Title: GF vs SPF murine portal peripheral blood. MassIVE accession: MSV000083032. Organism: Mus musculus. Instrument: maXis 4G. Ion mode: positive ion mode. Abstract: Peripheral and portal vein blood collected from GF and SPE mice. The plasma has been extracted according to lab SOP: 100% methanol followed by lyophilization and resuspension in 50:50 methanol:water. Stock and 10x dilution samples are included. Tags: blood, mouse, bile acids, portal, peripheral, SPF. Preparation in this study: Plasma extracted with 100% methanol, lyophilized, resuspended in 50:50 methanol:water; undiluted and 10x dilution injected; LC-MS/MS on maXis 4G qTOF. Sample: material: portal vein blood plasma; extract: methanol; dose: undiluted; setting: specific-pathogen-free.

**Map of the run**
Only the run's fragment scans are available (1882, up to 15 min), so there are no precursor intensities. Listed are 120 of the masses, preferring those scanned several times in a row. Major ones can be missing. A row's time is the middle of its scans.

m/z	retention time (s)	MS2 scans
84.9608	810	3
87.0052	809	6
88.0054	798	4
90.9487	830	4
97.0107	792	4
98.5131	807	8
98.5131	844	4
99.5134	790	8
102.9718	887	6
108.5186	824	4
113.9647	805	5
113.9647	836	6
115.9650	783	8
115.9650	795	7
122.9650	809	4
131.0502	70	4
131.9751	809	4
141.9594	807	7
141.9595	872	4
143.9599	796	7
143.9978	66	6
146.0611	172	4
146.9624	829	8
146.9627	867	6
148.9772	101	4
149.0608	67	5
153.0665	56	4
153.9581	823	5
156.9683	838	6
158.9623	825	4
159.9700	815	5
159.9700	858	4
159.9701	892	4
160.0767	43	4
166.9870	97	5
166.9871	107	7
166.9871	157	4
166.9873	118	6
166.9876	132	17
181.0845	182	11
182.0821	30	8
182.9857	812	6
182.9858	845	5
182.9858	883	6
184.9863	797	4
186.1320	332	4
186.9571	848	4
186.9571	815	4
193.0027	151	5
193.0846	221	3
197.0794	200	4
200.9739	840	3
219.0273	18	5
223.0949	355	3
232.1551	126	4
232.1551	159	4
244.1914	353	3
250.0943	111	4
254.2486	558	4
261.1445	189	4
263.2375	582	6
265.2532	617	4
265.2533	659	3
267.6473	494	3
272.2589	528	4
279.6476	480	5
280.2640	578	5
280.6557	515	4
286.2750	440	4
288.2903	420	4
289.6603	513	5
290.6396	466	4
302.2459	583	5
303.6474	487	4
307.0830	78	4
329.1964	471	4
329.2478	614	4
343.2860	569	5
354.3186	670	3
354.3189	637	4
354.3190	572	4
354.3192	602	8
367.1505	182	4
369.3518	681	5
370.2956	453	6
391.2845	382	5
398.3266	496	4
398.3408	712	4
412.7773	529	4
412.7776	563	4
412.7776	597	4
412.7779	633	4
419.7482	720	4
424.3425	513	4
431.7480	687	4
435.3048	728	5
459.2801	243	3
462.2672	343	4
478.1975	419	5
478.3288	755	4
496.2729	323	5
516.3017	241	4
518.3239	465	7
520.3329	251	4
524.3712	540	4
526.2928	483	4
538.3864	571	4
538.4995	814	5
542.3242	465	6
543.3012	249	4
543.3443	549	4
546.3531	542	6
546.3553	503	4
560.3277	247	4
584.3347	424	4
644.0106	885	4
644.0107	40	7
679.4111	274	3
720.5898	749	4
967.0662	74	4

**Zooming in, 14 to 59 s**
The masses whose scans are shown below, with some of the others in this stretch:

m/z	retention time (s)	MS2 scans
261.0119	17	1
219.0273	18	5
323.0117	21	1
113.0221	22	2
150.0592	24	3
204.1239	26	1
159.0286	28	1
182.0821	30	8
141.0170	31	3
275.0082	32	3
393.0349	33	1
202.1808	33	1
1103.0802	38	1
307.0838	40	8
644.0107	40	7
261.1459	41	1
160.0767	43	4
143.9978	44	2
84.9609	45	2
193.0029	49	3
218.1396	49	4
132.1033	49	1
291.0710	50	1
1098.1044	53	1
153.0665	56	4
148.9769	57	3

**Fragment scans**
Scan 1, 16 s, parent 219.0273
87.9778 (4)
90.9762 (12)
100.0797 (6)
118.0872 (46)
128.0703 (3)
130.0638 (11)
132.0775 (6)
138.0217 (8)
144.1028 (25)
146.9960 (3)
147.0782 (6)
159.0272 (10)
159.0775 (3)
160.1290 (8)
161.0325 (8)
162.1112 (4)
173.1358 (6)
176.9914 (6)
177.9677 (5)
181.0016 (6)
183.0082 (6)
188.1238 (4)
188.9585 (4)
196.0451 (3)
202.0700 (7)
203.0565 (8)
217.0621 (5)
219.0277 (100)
Losses from the precursor: 2 H2O to 183.0082. No formula scored well. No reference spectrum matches.

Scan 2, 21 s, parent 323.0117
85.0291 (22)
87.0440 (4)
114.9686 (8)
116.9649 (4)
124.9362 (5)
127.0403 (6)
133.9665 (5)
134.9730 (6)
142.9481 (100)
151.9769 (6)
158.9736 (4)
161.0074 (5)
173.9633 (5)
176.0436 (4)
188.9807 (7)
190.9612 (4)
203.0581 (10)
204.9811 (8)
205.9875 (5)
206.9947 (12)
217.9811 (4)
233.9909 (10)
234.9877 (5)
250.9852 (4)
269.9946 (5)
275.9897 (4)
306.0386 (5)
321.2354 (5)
Losses from the precursor: C6H12O6 to 142.9481. By mass alone: 85.0291 C4H5O2+. No formula scored well. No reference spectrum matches.

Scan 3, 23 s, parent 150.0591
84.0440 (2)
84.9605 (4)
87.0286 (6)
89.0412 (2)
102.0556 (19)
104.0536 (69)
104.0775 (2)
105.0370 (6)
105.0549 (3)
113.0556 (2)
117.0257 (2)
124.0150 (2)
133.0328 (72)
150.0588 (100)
C5H11NO2S, seen as [M+H]+; assigned to Methionine, CSCCC(N)C(=O)O. Confidence 0.91. Likely class: Carboxylic acids and derivatives.
Chance of each structure for C5H11NO2S [M+H]+: Methionine, CSCCC(N)C(=O)O (91%); something else (9%)
Assigned peaks: 102.0556 C4H8NO2+ (CH4S lost); 104.0536 C4H10NS+ (CH2O2 lost); 105.0370 C4H9OS+ (CH3NO lost); 133.0328 C5H9O2S+ (NH3 lost); 150.0588 C5H12NO2S+ (precursor)

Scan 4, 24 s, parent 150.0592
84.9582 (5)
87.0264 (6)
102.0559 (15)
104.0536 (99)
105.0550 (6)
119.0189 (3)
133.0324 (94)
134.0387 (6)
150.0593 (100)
Losses from the precursor: NH3 to 133.0324, CH2O2 to 104.0536, CH4S to 102.0559. By mass alone: 102.0559 C4H8NO2+. No formula scored well. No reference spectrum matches.

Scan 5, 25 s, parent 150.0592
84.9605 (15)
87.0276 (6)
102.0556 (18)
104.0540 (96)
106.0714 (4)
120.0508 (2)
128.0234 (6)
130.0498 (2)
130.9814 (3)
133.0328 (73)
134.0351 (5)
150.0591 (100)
C5H11NO2S, seen as [M+H]+; assigned to Methionine, CSCCC(N)C(=O)O. Confidence 0.90.
Chance of each structure for C5H11NO2S [M+H]+: Methionine, CSCCC(N)C(=O)O (90%); something else (10%)
Assigned peaks: 87.0276 C4H7S+ (CH5NO2 lost); 102.0556 C4H8NO2+ (CH4S lost); 104.0540 C4H10NS+ (CH2O2 lost); 133.0328 C5H9O2S+ (NH3 lost); 150.0591 C5H12NO2S+ (precursor)

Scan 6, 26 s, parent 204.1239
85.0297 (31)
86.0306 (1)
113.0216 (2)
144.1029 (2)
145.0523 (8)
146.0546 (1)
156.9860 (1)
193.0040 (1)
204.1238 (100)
Best ion formula, uncertain: C9H18NO4+. A better scan would help confirm this. Confidence 0.51.
Assigned peaks: 85.0297 C4H5O2+ (C5H13NO2 lost); 144.1029 C7H14NO2+ (C2H4O2 lost); 204.1238 C9H18NO4+ (precursor)

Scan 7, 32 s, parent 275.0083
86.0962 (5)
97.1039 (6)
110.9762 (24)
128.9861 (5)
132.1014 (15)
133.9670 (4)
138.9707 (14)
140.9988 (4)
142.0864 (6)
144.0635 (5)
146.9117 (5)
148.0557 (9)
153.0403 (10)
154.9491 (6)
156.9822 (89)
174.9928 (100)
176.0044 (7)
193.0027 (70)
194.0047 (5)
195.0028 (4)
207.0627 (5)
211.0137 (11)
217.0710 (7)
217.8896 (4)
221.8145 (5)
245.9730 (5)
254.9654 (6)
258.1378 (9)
Reads as metal adduct ion. Confidence 0.84.

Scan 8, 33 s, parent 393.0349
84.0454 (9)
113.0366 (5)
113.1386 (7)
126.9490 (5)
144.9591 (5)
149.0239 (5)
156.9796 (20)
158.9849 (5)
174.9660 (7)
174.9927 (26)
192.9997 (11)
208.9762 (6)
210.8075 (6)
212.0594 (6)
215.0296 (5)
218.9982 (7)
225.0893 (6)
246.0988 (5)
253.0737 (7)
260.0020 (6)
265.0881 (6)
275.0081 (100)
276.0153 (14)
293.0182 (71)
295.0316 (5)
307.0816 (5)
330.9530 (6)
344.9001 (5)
By mass alone: 84.0454 C4H6NO+. Formula candidates: C11H13N4O10S+ 0.27. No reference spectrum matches.

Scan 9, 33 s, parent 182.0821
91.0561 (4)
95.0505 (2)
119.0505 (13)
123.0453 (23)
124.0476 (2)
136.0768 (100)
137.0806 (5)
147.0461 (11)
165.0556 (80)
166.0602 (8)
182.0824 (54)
C9H11NO3, seen as [M+H]+; assigned to Tyrosine, NC(Cc1ccc(O)cc1)C(=O)O. Confidence 0.90. Likely class: Carboxylic acids and derivatives.
Chance of each structure for C9H11NO3 [M+H]+: Tyrosine, NC(Cc1ccc(O)cc1)C(=O)O (90%); something else (10%)
Assigned peaks: 119.0505 C8H7O+ (CH5NO2 lost); 123.0453 C7H7O2+ (C2H5NO lost); 136.0768 C8H10NO+ tyrosine immonium; 165.0556 C9H9O3+ (NH3 lost); 182.0824 C9H12NO3+ (precursor)

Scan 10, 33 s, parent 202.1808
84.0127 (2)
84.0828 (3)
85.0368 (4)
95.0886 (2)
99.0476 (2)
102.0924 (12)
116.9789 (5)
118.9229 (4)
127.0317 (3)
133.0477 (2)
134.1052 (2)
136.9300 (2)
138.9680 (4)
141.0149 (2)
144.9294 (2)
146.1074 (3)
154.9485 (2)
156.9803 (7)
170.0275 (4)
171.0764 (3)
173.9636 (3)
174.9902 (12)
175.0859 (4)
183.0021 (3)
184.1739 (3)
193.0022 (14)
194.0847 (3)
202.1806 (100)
Best ion formula, uncertain: C11H24NO2+. A better scan would help confirm this.

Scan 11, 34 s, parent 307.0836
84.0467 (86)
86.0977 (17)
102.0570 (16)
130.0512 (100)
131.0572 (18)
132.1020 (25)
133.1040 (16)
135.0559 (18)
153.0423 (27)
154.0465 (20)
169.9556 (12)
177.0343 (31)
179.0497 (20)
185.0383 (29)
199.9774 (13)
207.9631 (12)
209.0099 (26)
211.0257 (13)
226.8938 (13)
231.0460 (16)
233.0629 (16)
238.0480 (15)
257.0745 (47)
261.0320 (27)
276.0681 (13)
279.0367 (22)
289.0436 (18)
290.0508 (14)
By mass alone: 130.0512 C5H8NO3+. No formula scored well. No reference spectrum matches.

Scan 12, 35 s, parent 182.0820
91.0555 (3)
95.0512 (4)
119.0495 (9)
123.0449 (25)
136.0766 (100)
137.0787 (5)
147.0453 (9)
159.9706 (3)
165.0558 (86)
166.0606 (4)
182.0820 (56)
[M+H]+ of C9H11NO3, probably Tyrosine, NC(Cc1ccc(O)cc1)C(=O)O. Confidence 0.90. Likely class: Carboxylic acids and derivatives.
Chance of each structure for C9H11NO3 [M+H]+: Tyrosine, NC(Cc1ccc(O)cc1)C(=O)O (90%); something else (10%)
Assigned peaks: 119.0495 C8H7O+ (CH5NO2 lost); 123.0449 C7H7O2+ (C2H5NO lost); 136.0766 C8H10NO+ tyrosine immonium; 147.0453 C9H7O2+ (H2O + NH3 lost); 165.0558 C9H9O3+ (NH3 lost); 182.0820 C9H12NO3+ (precursor)

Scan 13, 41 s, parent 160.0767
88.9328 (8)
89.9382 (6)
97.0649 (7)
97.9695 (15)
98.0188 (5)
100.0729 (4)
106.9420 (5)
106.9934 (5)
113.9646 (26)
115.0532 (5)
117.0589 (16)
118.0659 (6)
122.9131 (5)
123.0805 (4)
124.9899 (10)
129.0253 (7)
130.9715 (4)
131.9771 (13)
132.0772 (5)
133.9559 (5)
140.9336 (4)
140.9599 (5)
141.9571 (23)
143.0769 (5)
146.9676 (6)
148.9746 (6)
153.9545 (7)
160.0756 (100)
Losses from the precursor: C2H2O to 118.0659. By mass alone: 118.0659 C8H8N+. No formula scored well. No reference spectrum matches.

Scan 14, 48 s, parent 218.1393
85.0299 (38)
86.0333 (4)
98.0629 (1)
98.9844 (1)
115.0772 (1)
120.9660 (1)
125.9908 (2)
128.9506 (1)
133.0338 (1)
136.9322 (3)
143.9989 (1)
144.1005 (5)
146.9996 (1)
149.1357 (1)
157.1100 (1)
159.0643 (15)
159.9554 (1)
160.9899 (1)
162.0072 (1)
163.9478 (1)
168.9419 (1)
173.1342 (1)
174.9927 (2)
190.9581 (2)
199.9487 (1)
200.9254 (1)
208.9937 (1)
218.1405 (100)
Best ion formula, uncertain: C10H20NO4+. Confidence 0.84.
Assigned peaks: 85.0299 C4H5O2+ (C6H15NO2 lost); 218.1405 C10H20NO4+ (precursor)

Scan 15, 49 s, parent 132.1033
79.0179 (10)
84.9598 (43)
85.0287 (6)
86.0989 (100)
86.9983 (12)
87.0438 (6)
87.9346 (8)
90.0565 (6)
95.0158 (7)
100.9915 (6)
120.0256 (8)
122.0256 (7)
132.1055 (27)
Losses from the precursor: CH2O2 to 86.0989. No formula scored well. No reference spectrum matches.

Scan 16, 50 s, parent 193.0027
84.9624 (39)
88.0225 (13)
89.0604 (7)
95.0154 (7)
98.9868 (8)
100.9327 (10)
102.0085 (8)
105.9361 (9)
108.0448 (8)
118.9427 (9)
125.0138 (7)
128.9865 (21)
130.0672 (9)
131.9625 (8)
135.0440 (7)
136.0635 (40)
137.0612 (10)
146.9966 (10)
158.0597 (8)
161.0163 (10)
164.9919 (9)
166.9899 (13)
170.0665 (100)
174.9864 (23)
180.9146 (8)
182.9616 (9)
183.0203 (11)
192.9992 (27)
Losses from the precursor: CH2O2 + H2O to 128.9865. No formula scored well. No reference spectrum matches.

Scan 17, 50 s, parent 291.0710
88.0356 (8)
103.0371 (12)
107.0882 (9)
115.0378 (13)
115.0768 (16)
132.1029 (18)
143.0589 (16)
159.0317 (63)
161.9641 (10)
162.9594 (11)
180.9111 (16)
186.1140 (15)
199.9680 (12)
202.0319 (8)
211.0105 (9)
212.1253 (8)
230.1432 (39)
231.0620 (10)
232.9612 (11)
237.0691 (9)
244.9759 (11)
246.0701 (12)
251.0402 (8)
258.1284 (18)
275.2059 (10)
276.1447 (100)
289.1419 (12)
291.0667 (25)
Best ion formula, uncertain: C10H12N4NaO5+. A better scan would help confirm this. Much of the strong signal is not assigned to this ion.

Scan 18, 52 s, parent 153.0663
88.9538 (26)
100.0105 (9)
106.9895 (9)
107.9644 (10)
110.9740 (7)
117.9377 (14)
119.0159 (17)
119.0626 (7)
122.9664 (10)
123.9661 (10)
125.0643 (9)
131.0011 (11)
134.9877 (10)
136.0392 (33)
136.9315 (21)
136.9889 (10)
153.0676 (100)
The ion is C7H9N2O2+. A better scan would help confirm this.

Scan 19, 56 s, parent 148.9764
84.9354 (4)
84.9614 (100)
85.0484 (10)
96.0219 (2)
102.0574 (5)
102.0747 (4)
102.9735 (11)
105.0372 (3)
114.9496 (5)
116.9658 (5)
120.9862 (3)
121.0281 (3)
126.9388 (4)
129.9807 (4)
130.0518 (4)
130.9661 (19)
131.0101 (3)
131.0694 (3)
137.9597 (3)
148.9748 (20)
Probably not a sample metabolite as such: iron adduct ion, FeC2H7NO3+. Confidence 0.96.

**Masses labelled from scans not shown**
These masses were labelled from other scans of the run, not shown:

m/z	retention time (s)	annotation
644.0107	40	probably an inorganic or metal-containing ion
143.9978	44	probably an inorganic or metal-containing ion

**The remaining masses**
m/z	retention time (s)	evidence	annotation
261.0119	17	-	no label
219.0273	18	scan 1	no label
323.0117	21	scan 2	no label
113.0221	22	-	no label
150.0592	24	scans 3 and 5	Methionine, C5H11NO2S [M+H]+
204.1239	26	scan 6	tentatively C9H18NO4+
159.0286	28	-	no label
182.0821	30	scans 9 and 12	Tyrosine, C9H11NO3 [M+H]+
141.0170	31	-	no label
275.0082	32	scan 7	probably a metal adduct ion
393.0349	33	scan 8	no label
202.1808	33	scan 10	tentatively C11H24NO2+
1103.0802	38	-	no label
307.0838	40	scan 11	no label
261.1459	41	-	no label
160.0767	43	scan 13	no label
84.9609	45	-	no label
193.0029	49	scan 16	no label
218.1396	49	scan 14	tentatively C10H20NO4+
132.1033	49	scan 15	no label
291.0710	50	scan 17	tentatively C10H12N4NaO5+ (the spectrum may be mixed)
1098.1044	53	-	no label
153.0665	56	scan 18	probably C7H9N2O2+
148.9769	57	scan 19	probably an iron adduct ion